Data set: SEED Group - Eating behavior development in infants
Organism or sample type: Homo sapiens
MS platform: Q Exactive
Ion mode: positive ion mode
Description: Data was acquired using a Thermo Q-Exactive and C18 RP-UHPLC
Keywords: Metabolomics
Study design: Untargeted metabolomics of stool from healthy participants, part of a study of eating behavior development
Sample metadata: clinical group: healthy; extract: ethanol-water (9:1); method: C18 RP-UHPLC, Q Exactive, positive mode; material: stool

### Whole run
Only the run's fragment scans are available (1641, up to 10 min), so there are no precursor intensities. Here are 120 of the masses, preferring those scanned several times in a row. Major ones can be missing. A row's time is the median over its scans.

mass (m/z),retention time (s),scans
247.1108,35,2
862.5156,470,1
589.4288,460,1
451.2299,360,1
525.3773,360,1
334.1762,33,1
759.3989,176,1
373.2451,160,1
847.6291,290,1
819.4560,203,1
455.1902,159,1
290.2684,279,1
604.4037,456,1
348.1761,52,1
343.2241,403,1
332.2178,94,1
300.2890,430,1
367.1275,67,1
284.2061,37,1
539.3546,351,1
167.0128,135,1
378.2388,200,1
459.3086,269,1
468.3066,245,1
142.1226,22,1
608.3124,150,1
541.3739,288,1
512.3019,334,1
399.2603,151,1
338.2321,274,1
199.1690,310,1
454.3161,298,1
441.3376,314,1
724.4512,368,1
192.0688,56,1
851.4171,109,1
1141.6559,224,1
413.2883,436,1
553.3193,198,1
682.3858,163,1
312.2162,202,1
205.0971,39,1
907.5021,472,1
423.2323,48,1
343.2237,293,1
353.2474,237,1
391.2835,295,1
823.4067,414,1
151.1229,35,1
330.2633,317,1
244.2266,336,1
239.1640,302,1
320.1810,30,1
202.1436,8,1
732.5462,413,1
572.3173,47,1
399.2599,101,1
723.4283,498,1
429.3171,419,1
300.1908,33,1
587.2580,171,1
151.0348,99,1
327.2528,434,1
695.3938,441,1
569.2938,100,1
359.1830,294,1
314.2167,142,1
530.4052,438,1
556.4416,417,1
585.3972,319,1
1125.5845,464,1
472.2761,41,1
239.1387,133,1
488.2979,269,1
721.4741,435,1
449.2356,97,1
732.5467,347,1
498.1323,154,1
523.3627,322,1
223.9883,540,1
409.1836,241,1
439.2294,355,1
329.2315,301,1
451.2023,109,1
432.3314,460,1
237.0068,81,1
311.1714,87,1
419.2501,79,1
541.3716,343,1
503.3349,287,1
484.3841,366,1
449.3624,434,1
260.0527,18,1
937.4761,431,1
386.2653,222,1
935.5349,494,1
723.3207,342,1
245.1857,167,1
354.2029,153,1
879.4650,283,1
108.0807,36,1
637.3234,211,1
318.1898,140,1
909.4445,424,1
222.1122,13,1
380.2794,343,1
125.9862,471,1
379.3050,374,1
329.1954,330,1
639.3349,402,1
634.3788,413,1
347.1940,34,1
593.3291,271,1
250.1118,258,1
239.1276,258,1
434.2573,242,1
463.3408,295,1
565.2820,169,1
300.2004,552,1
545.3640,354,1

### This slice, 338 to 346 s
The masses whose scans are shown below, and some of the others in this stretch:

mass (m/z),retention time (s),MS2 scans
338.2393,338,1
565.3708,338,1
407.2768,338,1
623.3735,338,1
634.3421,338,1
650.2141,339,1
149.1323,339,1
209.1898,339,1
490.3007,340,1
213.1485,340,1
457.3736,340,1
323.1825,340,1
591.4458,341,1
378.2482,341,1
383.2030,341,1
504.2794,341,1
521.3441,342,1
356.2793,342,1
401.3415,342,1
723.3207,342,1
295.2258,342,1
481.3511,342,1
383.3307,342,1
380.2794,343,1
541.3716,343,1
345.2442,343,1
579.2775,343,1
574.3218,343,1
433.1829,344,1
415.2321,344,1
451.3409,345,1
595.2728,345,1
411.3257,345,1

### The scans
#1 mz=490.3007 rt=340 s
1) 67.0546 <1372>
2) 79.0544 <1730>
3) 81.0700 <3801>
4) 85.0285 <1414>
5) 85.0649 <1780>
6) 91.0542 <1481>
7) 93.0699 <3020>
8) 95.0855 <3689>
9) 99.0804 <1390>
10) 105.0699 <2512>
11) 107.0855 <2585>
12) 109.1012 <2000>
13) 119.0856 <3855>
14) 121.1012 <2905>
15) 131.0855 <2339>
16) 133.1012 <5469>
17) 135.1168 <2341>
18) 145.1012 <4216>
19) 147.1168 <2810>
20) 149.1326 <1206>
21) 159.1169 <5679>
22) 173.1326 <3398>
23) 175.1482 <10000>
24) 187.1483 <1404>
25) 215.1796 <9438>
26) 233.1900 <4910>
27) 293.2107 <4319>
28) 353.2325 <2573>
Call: Likely formula C24H40O9 ([M+NH4]+, ion C24H44NO9+).
Fragment ions: 353.2325: C20H33O5+; 293.2107: C18H29O3+; 233.1900: C16H25O+; 215.1796: C16H23+; 187.1483: C14H19+; 175.1482: C13H19+; 173.1326: C13H17+; 159.1169: C12H15+; 149.1326: C11H17+; 147.1168: C11H15+; 145.1012: C11H13+; 135.1168: C10H15+; 133.1012: C10H13+; 131.0855: C10H11+; 121.1012: C9H13+; 119.0856: C9H11+; 109.1012: C8H13+; 107.0855: C8H11+; 105.0699: C8H9+; 99.0804: C6H11O+; 95.0855: C7H11+; 93.0699: C7H9+; 91.0542: C7H7+; 85.0649: C5H9O+; 85.0285: C4H5O2+; 81.0700: C6H9+; 79.0544: C6H7+; 67.0546: C5H7+

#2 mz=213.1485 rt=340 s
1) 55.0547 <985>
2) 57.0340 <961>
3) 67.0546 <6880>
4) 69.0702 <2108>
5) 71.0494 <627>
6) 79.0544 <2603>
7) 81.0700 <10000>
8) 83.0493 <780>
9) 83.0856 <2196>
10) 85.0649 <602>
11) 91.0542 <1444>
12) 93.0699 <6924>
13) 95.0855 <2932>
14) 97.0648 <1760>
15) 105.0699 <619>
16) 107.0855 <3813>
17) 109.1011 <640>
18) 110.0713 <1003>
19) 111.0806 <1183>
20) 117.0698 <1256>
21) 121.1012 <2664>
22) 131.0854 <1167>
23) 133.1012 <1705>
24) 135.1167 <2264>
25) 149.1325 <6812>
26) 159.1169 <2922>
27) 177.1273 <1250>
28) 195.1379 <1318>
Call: Ion formula C12H21O3+; adduct and structure open.
Fragment ions: 195.1379: C12H19O2+; 177.1273: C12H17O+; 159.1169: C12H15+; 149.1325: C11H17+; 135.1167: C10H15+; 133.1012: C10H13+; 131.0854: C10H11+; 121.1012: C9H13+; 117.0698: C9H9+; 111.0806: C7H11O+; 109.1011: C8H13+; 107.0855: C8H11+; 105.0699: C8H9+; 97.0648: C6H9O+; 95.0855: C7H11+; 93.0699: C7H9+; 91.0542: C7H7+; 85.0649: C5H9O+; 83.0856: C6H11+; 83.0493: C5H7O+; 81.0700: C6H9+; 79.0544: C6H7+; 71.0494: C4H7O+; 69.0702: C5H9+; 67.0546: C5H7+; 57.0340: C3H5O+; 55.0547: C4H7+

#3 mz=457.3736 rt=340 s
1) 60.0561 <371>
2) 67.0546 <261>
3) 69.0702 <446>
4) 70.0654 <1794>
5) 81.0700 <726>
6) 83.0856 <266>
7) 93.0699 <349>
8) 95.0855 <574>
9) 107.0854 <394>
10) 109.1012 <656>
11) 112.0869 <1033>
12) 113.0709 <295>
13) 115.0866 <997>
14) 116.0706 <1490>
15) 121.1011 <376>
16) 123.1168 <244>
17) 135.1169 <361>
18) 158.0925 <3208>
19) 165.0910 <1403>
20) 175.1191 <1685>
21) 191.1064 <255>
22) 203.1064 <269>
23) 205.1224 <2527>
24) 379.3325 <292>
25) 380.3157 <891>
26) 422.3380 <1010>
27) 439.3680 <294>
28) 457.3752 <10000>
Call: Likely formula C24H48N4O4 ([M+H]+, ion C24H49N4O4+). Class: Carboxylic acids and derivatives.
Chance of each structure for C24H48N4O4 [M+H]+: CCCCCCCCCCCCCCCC(O)CC(=O)NC(CCCNC(=N)N)C(=O)O (in silico) (0.08); CCCCCCC(O)CCCCCCCCCCC(=O)NC(CCCNC(=N)N)C(=O)O (in silico) (0.07); none of these (0.85)
Fragment ions: 457.3752: precursor; 422.3380: C24H44N3O3+; 380.3157: C23H42NO3+; 379.3325: C23H43N2O2+; 205.1224: C13H17O2+; 203.1064: C13H15O2+; 191.1064: C12H15O2+; 175.1191: C6H15N4O2+; 165.0910: C10H13O2+; 158.0925: C6H12N3O2+; 135.1169: C10H15+; 123.1168: C9H15+; 121.1011: C9H13+; 116.0706: C5H10NO2+; 115.0866: C5H11N2O+; 113.0709: C5H9N2O+; 112.0869: C5H10N3+; 109.1012: C8H13+; 107.0854: C8H11+; 95.0855: C7H11+; 93.0699: C7H9+; 83.0856: C6H11+; 81.0700: C6H9+; 70.0654: C4H8N+; 69.0702: C5H9+; 67.0546: C5H7+

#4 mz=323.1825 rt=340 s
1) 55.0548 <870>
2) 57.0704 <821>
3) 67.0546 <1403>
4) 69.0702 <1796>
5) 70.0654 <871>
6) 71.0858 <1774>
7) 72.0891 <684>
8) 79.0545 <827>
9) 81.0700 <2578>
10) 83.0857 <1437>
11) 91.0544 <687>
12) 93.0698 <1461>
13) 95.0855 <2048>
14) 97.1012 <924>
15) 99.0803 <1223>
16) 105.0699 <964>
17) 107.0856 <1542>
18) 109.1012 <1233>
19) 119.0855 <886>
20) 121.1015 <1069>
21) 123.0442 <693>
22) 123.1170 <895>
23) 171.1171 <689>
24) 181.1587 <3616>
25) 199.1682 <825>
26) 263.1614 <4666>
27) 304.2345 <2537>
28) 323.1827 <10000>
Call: Neutral losses: C2H4O2 to 263.1614. By mass alone: 171.1171 C13H15+, 123.1170 C9H15+, 123.0442 C7H7O2+, 121.1015 C9H13+, 119.0855 C9H11+, 109.1012 C8H13+, 107.0856 C8H11+, 105.0699 C8H9+, 97.1012 C7H13+, 95.0855 C7H11+, 93.0698 C7H9+, 91.0544 C7H7+, 83.0857 C6H11+, 81.0700 C6H9+, 79.0545 C6H7+, 71.0858 C5H11+, 70.0654 C4H8N+, 69.0702 C5H9+, 67.0546 C5H7+, 57.0704 C4H9+, 55.0548 C4H7+. No formula scored well. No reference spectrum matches.

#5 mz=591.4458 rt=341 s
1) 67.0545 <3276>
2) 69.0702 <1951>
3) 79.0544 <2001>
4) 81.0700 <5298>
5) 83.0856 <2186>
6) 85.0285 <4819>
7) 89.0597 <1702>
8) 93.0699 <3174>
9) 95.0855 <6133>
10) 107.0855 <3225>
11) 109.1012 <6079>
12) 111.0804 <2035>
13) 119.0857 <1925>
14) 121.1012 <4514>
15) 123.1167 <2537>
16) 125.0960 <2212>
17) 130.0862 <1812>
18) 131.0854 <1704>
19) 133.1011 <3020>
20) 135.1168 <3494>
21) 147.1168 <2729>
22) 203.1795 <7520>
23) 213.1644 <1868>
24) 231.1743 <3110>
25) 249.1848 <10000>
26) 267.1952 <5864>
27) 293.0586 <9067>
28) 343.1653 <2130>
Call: By mass alone: 147.1168 C11H15+, 135.1168 C10H15+, 133.1011 C10H13+, 131.0854 C10H11+, 130.0862 C6H12NO2+, 125.0960 C8H13O+, 123.1167 C9H15+, 121.1012 C9H13+, 119.0857 C9H11+, 111.0804 C7H11O+, 109.1012 C8H13+, 107.0855 C8H11+, 95.0855 C7H11+, 93.0699 C7H9+, 89.0597 C4H9O2+, 85.0285 C4H5O2+, 83.0856 C6H11+, 81.0700 C6H9+, 79.0544 C6H7+, 69.0702 C5H9+, 67.0545 C5H7+. No formula scored well. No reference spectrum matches.

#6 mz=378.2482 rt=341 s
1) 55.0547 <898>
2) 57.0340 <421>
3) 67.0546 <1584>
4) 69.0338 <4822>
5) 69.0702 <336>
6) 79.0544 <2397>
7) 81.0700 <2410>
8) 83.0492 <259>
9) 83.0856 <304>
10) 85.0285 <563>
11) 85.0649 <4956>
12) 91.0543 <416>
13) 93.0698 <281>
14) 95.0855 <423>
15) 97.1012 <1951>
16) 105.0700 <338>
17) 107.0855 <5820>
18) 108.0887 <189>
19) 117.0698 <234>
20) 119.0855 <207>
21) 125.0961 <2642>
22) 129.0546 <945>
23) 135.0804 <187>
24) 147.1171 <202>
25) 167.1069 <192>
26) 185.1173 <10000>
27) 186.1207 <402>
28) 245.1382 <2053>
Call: Likely formula C18H32O7 ([M+NH4]+, ion C18H36NO7+).
Fragment ions: 245.1382: C12H21O5+; 185.1173: C10H17O3+; 129.0546: C6H9O3+; 125.0961: C8H13O+; 107.0855: C8H11+; 97.1012: C7H13+; 95.0855: C7H11+; 91.0543: C7H7+; 85.0649: C5H9O+; 85.0285: C4H5O2+; 81.0700: C6H9+; 79.0544: C6H7+; 69.0338: C4H5O+; 67.0546: C5H7+; 57.0340: C3H5O+; 55.0547: C4H7+

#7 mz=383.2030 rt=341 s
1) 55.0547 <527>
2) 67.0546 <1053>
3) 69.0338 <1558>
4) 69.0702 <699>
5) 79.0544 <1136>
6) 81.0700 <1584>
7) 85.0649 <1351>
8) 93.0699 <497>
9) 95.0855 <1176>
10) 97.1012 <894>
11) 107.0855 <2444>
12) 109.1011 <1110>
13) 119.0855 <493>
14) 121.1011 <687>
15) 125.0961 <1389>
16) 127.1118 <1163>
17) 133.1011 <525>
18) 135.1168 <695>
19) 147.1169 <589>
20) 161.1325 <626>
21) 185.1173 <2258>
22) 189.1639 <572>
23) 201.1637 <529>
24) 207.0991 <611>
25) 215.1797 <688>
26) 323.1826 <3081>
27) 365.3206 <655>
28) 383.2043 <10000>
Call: Appears at about the same time as scan 6, and the two masses fit one molecule, C18H32O7, as [M+NH4]+ there and [M+Na]+ here. The ion is then C18H32NaO7+.
Fragment ions: 383.2043: precursor; 323.1826: C16H28NaO5+; 215.1797: C16H23+; 207.0991: C10H16NaO3+; 201.1637: C15H21+; 189.1639: C14H21+; 185.1173: C10H17O3+; 161.1325: C12H17+; 147.1169: C11H15+; 135.1168: C10H15+; 133.1011: C10H13+; 127.1118: C8H15O+; 125.0961: C8H13O+; 121.1011: C9H13+; 119.0855: C9H11+; 109.1011: C8H13+; 107.0855: C8H11+; 97.1012: C7H13+; 95.0855: C7H11+; 93.0699: C7H9+; 85.0649: C5H9O+; 81.0700: C6H9+; 79.0544: C6H7+; 69.0702: C5H9+; 69.0338: C4H5O+; 67.0546: C5H7+; 55.0547: C4H7+

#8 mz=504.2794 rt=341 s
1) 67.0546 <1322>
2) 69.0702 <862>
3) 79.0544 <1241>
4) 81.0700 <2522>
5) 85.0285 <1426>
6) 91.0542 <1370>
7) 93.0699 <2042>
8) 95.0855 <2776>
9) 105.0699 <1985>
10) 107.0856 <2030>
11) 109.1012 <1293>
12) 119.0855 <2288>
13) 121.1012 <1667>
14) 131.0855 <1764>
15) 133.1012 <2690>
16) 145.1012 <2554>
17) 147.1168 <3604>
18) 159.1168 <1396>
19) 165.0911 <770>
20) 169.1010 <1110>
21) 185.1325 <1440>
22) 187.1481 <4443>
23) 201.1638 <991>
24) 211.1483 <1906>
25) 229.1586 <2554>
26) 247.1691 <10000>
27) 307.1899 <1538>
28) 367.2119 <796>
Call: Likely formula C24H38O10 ([M+NH4]+, ion C24H42NO10+).
Fragment ions: 367.2119: C20H31O6+; 307.1899: C18H27O4+; 247.1691: C16H23O2+; 229.1586: C16H21O+; 211.1483: C16H19+; 201.1638: C15H21+; 187.1481: C14H19+; 185.1325: C14H17+; 169.1010: C13H13+; 165.0911: C10H13O2+; 159.1168: C12H15+; 147.1168: C11H15+; 145.1012: C11H13+; 133.1012: C10H13+; 131.0855: C10H11+; 121.1012: C9H13+; 119.0855: C9H11+; 109.1012: C8H13+; 107.0856: C8H11+; 105.0699: C8H9+; 95.0855: C7H11+; 93.0699: C7H9+; 91.0542: C7H7+; 85.0285: C4H5O2+; 81.0700: C6H9+; 79.0544: C6H7+; 69.0702: C5H9+; 67.0546: C5H7+

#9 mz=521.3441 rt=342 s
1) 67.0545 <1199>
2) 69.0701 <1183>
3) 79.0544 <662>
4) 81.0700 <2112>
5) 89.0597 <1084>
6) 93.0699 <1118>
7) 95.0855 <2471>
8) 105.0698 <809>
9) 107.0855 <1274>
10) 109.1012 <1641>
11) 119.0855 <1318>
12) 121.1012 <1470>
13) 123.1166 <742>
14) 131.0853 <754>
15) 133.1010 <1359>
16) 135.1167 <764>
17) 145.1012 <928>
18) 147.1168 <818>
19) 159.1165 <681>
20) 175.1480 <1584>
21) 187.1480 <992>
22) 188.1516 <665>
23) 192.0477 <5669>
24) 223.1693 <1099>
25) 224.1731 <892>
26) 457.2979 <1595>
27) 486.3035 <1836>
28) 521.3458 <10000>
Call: By mass alone: 159.1165 C12H15+, 147.1168 C11H15+, 145.1012 C11H13+, 135.1167 C10H15+, 133.1010 C10H13+, 131.0853 C10H11+, 123.1166 C9H15+, 121.1012 C9H13+, 119.0855 C9H11+, 109.1012 C8H13+, 107.0855 C8H11+, 105.0698 C8H9+, 95.0855 C7H11+, 93.0699 C7H9+, 89.0597 C4H9O2+, 81.0700 C6H9+, 79.0544 C6H7+, 69.0701 C5H9+, 67.0545 C5H7+. No formula scored well. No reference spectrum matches.

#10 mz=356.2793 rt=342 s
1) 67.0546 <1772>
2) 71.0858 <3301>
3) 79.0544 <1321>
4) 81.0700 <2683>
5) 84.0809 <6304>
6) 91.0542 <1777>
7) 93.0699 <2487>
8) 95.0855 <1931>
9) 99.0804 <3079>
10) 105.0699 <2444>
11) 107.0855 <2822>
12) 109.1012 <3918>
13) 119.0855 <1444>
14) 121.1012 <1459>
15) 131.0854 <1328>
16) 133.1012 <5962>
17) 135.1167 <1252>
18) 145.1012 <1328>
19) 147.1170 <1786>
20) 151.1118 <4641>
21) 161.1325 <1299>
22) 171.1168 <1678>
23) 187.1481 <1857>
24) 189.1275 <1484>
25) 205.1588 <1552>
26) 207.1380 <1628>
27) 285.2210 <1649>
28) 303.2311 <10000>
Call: Ion formula C20H38NO4+; adduct and structure open.
Fragment ions: 303.2311: C20H31O2+; 285.2210: C20H29O+; 189.1275: C13H17O+; 187.1481: C14H19+; 171.1168: C13H15+; 161.1325: C12H17+; 151.1118: C10H15O+; 147.1170: C11H15+; 145.1012: C11H13+; 135.1167: C10H15+; 133.1012: C10H13+; 131.0854: C10H11+; 121.1012: C9H13+; 119.0855: C9H11+; 109.1012: C8H13+; 107.0855: C8H11+; 105.0699: C8H9+; 99.0804: C6H11O+; 95.0855: C7H11+; 93.0699: C7H9+; 91.0542: C7H7+; 81.0700: C6H9+; 79.0544: C6H7+; 71.0858: C5H11+; 67.0546: C5H7+

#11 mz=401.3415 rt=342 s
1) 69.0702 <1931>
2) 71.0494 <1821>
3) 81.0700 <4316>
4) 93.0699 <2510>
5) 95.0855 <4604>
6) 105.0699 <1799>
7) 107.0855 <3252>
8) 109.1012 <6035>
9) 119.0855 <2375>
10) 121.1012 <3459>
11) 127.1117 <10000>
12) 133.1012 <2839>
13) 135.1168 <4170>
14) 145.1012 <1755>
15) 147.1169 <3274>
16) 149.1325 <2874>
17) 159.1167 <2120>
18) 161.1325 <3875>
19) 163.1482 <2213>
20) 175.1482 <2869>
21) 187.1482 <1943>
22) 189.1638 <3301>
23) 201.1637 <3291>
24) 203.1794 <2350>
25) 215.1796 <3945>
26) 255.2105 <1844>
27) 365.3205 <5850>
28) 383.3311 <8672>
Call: Likely formula C27H44O2 ([M+H]+, ion C27H45O2+). Class: Steroids and steroid derivatives.
Chance of each structure for C27H44O2 [M+H]+: CC(C)C(=O)CCC(C)C1CCC2C3=CCC4CC(O)CCC4(C)C3CCC21C (0.07); CC(C)C(=O)CCC(C)C1CCC2C1CCC1C2CC=C2CC(C)(O)CCC21C (0.06); CC(C)C(=O)CCC(C)C1CCC2C3C(O)CC4=CCCCC4(C)C3CCC12C (0.04); none of these (0.83)
Fragment ions: 383.3311: C27H43O+; 365.3205: C27H41+; 255.2105: C19H27+; 215.1796: C16H23+; 203.1794: C15H23+; 201.1637: C15H21+; 189.1638: C14H21+; 187.1482: C14H19+; 175.1482: C13H19+; 163.1482: C12H19+; 161.1325: C12H17+; 159.1167: C12H15+; 149.1325: C11H17+; 147.1169: C11H15+; 145.1012: C11H13+; 135.1168: C10H15+; 133.1012: C10H13+; 127.1117: C8H15O+; 121.1012: C9H13+; 119.0855: C9H11+; 109.1012: C8H13+; 107.0855: C8H11+; 105.0699: C8H9+; 95.0855: C7H11+; 93.0699: C7H9+; 81.0700: C6H9+; 71.0494: C4H7O+; 69.0702: C5H9+

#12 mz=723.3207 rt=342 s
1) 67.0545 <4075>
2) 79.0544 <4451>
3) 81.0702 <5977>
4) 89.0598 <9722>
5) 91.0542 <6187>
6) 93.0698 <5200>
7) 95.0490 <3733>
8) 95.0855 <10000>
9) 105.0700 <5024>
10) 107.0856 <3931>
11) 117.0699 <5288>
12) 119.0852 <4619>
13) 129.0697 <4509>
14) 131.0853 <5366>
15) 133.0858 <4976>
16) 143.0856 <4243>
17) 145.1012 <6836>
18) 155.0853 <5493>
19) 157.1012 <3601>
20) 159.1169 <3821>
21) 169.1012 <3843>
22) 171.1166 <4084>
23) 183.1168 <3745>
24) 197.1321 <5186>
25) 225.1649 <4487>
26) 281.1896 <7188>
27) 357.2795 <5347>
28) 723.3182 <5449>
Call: Likely formula C34H52O15 ([M+Na]+, ion C34H52NaO15+). Another ion of the same compound would help confirm this.
Fragment ions: 723.3182: precursor; 357.2795: C24H37O2+; 281.1896: C20H25O+; 225.1649: C17H21+; 197.1321: C15H17+; 183.1168: C14H15+; 171.1166: C13H15+; 169.1012: C13H13+; 159.1169: C12H15+; 157.1012: C12H13+; 155.0853: C12H11+; 145.1012: C11H13+; 143.0856: C11H11+; 133.0858: C6H13O3+; 131.0853: C10H11+; 129.0697: C10H9+; 119.0852: C9H11+; 117.0699: C9H9+; 107.0856: C8H11+; 105.0700: C8H9+; 95.0855: C7H11+; 95.0490: C6H7O+; 93.0698: C7H9+; 91.0542: C7H7+; 89.0598: C4H9O2+; 81.0702: C6H9+; 79.0544: C6H7+; 67.0545: C5H7+

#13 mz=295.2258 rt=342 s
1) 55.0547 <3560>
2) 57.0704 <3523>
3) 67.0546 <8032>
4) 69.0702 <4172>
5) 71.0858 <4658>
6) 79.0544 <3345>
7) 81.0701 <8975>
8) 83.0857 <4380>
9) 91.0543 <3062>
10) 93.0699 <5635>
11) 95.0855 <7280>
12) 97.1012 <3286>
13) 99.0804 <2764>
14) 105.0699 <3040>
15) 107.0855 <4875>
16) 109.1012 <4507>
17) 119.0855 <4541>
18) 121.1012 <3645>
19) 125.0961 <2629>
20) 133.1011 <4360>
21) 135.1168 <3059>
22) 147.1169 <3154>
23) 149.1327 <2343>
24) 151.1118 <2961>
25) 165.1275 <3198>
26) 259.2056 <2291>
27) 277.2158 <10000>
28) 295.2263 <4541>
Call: Ion formula C18H31O3+; adduct and structure open.
Fragment ions: 295.2263: precursor; 277.2158: C18H29O2+; 259.2056: C18H27O+; 165.1275: C11H17O+; 151.1118: C10H15O+; 149.1327: C11H17+; 147.1169: C11H15+; 135.1168: C10H15+; 133.1011: C10H13+; 125.0961: C8H13O+; 121.1012: C9H13+; 119.0855: C9H11+; 109.1012: C8H13+; 107.0855: C8H11+; 105.0699: C8H9+; 99.0804: C6H11O+; 97.1012: C7H13+; 95.0855: C7H11+; 93.0699: C7H9+; 91.0543: C7H7+; 83.0857: C6H11+; 81.0701: C6H9+; 79.0544: C6H7+; 71.0858: C5H11+; 69.0702: C5H9+; 67.0546: C5H7+; 57.0704: C4H9+; 55.0547: C4H7+

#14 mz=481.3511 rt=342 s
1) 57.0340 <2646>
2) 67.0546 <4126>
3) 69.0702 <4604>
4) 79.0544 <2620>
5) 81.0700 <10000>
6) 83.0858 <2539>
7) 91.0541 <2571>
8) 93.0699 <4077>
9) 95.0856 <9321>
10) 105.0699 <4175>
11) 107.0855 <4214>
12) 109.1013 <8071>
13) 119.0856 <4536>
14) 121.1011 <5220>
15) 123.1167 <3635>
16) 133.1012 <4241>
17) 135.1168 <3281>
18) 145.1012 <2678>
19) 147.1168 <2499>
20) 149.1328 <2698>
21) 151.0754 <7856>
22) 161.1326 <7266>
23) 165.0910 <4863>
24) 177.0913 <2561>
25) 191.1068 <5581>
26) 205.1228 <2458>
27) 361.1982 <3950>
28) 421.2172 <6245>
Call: Likely formula C28H48O6 ([M+H]+, ion C28H49O6+).
Fragment ions: 205.1228: C13H17O2+; 191.1068: C12H15O2+; 177.0913: C11H13O2+; 165.0910: C10H13O2+; 161.1326: C12H17+; 151.0754: C9H11O2+; 149.1328: C11H17+; 147.1168: C11H15+; 145.1012: C11H13+; 135.1168: C10H15+; 133.1012: C10H13+; 123.1167: C9H15+; 121.1011: C9H13+; 119.0856: C9H11+; 109.1013: C8H13+; 107.0855: C8H11+; 105.0699: C8H9+; 95.0856: C7H11+; 93.0699: C7H9+; 91.0541: C7H7+; 83.0858: C6H11+; 81.0700: C6H9+; 79.0544: C6H7+; 69.0702: C5H9+; 67.0546: C5H7+; 57.0340: C3H5O+

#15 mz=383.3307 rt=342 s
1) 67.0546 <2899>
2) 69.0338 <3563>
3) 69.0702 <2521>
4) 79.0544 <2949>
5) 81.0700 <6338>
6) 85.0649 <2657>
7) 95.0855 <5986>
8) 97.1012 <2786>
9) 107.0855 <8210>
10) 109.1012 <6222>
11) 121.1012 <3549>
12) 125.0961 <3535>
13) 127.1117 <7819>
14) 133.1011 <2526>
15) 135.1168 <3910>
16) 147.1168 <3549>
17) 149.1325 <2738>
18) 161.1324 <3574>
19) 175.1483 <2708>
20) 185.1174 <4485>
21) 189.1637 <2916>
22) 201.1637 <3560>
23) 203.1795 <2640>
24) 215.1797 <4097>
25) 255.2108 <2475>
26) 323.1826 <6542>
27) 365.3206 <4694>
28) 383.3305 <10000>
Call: Comes out with scan 11, and the two masses fit one molecule, C27H44O2, as [M+H]+ there and [M+H-H2O]+ here. That would make the ion C27H43O+.
Fragment ions: 383.3305: precursor; 365.3206: C27H41+; 255.2108: C19H27+; 215.1797: C16H23+; 203.1795: C15H23+; 201.1637: C15H21+; 189.1637: C14H21+; 175.1483: C13H19+; 161.1324: C12H17+; 149.1325: C11H17+; 147.1168: C11H15+; 135.1168: C10H15+; 133.1011: C10H13+; 127.1117: C8H15O+; 125.0961: C8H13O+; 121.1012: C9H13+; 109.1012: C8H13+; 107.0855: C8H11+; 97.1012: C7H13+; 95.0855: C7H11+; 85.0649: C5H9O+; 81.0700: C6H9+; 79.0544: C6H7+; 69.0702: C5H9+; 69.0338: C4H5O+; 67.0546: C5H7+

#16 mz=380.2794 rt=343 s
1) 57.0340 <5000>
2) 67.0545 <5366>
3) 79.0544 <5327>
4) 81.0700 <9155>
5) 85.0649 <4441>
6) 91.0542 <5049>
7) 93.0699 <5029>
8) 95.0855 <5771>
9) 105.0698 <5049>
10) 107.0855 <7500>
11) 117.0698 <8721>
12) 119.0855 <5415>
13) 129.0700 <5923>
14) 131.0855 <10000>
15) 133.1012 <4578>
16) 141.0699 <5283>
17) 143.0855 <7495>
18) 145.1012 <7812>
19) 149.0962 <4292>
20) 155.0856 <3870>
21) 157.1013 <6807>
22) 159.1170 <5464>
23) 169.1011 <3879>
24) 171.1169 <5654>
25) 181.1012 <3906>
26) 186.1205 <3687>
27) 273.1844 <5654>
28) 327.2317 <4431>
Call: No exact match. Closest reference: 7-hydroxy-1,4a-dimethyl-9-oxo-7-propan-2-yl-2,3,4,4b,5,6,10,10a-octahydrophenanthrene-1-carboxylic acid, CC(C)C1(O)C=C2C(=O)CC3C(C)(C(=O)O)CCCC3(C)C2CC1 ([M+NH4]+ 352.2482), shifted by +28.0313 (+C2H4). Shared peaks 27, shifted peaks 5. Ion C22H38NO4+, neutral C22H34O4. The link is tentative.
Fragment ions: 171.1169: C13H15+; 169.1011: C13H13+; 159.1170: C12H15+; 157.1013: C12H13+; 155.0856: C12H11+; 149.0962: C10H13O+; 145.1012: C11H13+; 143.0855: C11H11+; 133.1012: C10H13+; 131.0855: C10H11+; 129.0700: C10H9+; 119.0855: C9H11+; 117.0698: C9H9+; 107.0855: C8H11+; 105.0698: C8H9+; 95.0855: C7H11+; 93.0699: C7H9+; 91.0542: C7H7+; 81.0700: C6H9+; 79.0544: C6H7+; 67.0545: C5H7+

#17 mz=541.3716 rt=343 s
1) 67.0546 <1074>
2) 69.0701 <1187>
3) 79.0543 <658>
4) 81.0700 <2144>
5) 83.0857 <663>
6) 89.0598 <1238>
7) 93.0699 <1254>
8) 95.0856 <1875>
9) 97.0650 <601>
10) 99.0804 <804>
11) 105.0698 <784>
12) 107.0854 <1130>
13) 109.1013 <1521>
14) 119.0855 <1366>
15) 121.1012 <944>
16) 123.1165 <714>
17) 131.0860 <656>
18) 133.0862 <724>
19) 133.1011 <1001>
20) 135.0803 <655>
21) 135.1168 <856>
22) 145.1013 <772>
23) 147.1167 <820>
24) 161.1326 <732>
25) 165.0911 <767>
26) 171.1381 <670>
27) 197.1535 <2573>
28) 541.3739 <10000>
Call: By mass alone: 171.1381 C10H19O2+, 161.1326 C12H17+, 147.1167 C11H15+, 145.1013 C11H13+, 135.1168 C10H15+, 135.0803 C9H11O+, 133.1011 C10H13+, 133.0862 C6H13O3+, 131.0860 C10H11+, 123.1165 C9H15+, 121.1012 C9H13+, 119.0855 C9H11+, 109.1013 C8H13+, 107.0854 C8H11+, 105.0698 C8H9+, 99.0804 C6H11O+, 97.0650 C6H9O+, 95.0856 C7H11+, 93.0699 C7H9+, 89.0598 C4H9O2+, 83.0857 C6H11+, 81.0700 C6H9+, 79.0543 C6H7+, 69.0701 C5H9+, 67.0546 C5H7+. No formula scored well. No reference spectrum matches.

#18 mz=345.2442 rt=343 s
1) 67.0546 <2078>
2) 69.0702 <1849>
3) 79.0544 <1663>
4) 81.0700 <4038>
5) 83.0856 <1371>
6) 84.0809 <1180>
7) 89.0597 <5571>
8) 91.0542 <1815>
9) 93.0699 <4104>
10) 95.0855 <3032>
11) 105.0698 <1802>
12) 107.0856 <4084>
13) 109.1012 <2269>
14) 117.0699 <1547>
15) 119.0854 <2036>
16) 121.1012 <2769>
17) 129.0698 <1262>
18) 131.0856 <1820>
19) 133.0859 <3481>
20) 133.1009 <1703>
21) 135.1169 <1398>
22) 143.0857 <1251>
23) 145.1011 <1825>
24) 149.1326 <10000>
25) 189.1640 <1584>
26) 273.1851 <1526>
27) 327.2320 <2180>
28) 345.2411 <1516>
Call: By mass alone: 149.1326 C11H17+, 145.1011 C11H13+, 143.0857 C11H11+, 135.1169 C10H15+, 133.1009 C10H13+, 133.0859 C6H13O3+, 131.0856 C10H11+, 129.0698 C10H9+, 121.1012 C9H13+, 119.0854 C9H11+, 117.0699 C9H9+, 109.1012 C8H13+, 107.0856 C8H11+, 105.0698 C8H9+, 95.0855 C7H11+, 93.0699 C7H9+, 91.0542 C7H7+, 89.0597 C4H9O2+, 84.0809 C5H10N+, 83.0856 C6H11+, 81.0700 C6H9+, 79.0544 C6H7+, 69.0702 C5H9+, 67.0546 C5H7+. No formula scored well. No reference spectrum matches.

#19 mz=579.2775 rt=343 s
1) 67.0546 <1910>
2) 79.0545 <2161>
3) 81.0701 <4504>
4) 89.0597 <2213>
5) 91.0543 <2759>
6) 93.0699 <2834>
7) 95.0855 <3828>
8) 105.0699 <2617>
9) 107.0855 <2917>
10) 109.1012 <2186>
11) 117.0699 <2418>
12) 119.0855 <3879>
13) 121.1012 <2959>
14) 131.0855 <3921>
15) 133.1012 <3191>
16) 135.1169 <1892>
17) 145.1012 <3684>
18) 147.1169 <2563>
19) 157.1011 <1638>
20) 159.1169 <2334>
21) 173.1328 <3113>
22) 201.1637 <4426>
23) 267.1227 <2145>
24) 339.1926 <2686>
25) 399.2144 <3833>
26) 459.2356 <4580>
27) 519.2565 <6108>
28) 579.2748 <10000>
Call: Ion formula probably C28H44NaO11+.
Fragment ions: 579.2748: precursor; 519.2565: C26H40NaO9+; 399.2144: C22H32NaO5+; 339.1926: C20H28NaO3+; 267.1227: C14H19O5+; 201.1637: C15H21+; 173.1328: C13H17+; 159.1169: C12H15+; 157.1011: C12H13+; 147.1169: C11H15+; 145.1012: C11H13+; 135.1169: C10H15+; 133.1012: C10H13+; 131.0855: C10H11+; 121.1012: C9H13+; 119.0855: C9H11+; 117.0699: C9H9+; 109.1012: C8H13+; 107.0855: C8H11+; 105.0699: C8H9+; 95.0855: C7H11+; 93.0699: C7H9+; 91.0543: C7H7+; 89.0597: C4H9O2+; 81.0701: C6H9+; 79.0545: C6H7+; 67.0546: C5H7+

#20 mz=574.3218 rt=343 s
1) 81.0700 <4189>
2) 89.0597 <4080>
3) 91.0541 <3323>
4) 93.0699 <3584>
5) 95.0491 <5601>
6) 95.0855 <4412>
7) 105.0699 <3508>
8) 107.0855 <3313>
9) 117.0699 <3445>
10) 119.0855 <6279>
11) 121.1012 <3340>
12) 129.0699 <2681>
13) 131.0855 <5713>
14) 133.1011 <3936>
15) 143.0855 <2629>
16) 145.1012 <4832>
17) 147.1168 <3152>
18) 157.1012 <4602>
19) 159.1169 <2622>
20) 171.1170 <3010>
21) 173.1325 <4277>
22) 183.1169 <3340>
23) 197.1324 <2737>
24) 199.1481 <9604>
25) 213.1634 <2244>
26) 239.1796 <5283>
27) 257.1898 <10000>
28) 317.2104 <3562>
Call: Likely formula C28H44O11 ([M+NH4]+, ion C28H48NO11+).
Fragment ions: 317.2104: C20H29O3+; 257.1898: C18H25O+; 239.1796: C18H23+; 213.1634: C16H21+; 199.1481: C15H19+; 197.1324: C15H17+; 183.1169: C14H15+; 173.1325: C13H17+; 171.1170: C13H15+; 159.1169: C12H15+; 157.1012: C12H13+; 147.1168: C11H15+; 145.1012: C11H13+; 143.0855: C11H11+; 133.1011: C10H13+; 131.0855: C10H11+; 129.0699: C10H9+; 121.1012: C9H13+; 119.0855: C9H11+; 117.0699: C9H9+; 107.0855: C8H11+; 105.0699: C8H9+; 95.0855: C7H11+; 95.0491: C6H7O+; 93.0699: C7H9+; 91.0541: C7H7+; 89.0597: C4H9O2+; 81.0700: C6H9+

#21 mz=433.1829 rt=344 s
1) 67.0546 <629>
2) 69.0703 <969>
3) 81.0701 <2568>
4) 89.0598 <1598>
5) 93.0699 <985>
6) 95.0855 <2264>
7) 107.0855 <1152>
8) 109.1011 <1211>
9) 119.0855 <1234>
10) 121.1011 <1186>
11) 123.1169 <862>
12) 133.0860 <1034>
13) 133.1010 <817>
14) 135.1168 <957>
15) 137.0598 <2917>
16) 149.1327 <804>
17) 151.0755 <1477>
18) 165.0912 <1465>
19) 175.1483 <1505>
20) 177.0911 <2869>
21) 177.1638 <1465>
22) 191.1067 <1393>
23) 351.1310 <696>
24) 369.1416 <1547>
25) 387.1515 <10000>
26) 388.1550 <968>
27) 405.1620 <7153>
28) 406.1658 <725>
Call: By mass alone: 149.1327 C11H17+, 135.1168 C10H15+, 133.1010 C10H13+, 133.0860 C6H13O3+, 123.1169 C9H15+, 121.1011 C9H13+, 119.0855 C9H11+, 109.1011 C8H13+, 107.0855 C8H11+, 95.0855 C7H11+, 93.0699 C7H9+, 89.0598 C4H9O2+, 81.0701 C6H9+, 69.0703 C5H9+, 67.0546 C5H7+. Tentative formulas, best first: C18H29N2O10+, score 0.10. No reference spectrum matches.

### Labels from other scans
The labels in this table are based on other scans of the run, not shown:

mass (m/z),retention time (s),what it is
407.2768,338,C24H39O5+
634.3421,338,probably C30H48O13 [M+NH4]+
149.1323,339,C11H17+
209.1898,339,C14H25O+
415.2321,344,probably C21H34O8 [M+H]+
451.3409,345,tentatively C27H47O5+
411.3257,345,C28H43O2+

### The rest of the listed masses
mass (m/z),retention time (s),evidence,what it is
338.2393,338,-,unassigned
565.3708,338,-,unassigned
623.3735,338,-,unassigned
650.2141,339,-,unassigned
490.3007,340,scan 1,probably C24H40O9 [M+NH4]+
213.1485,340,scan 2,C12H21O3+
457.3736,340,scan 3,probably C24H48N4O4 [M+H]+
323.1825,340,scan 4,unassigned
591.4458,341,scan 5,unassigned
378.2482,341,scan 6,probably C18H32O7 [M+NH4]+
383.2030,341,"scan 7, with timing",probably [M+Na]+ of the molecule that gives 378.2482 (C18H32O7)
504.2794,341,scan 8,probably C24H38O10 [M+NH4]+
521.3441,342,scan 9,unassigned
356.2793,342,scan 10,C20H38NO4+
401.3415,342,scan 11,probably C27H44O2 [M+H]+
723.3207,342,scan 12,probably C34H52O15 [M+Na]+
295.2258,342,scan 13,C18H31O3+
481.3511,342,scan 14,probably C28H48O6 [M+H]+
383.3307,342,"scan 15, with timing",probably [M+H-H2O]+ of the molecule that gives 401.3415 (C27H44O2)
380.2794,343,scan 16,probably C22H34O4 [M+NH4]+
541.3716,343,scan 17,unassigned
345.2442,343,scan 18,unassigned
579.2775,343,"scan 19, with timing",probably [M+Na]+ of the molecule that gives 574.3218 (C28H44O11)
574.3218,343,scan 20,probably C28H44O11 [M+NH4]+
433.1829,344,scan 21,unassigned
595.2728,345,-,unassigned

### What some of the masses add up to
- At 341 s, 2 masses probably come from one molecule, C18H32O7: 378.2482 [M+NH4]+ and 383.2030 [M+Na]+.
- At 342 s, 2 masses probably come from one molecule, C27H44O2: 401.3415 [M+H]+ and 383.3307 [M+H-H2O]+.
- At 343 s, 2 masses probably come from one molecule, C28H44O11: 574.3218 [M+NH4]+ and 579.2775 [M+Na]+.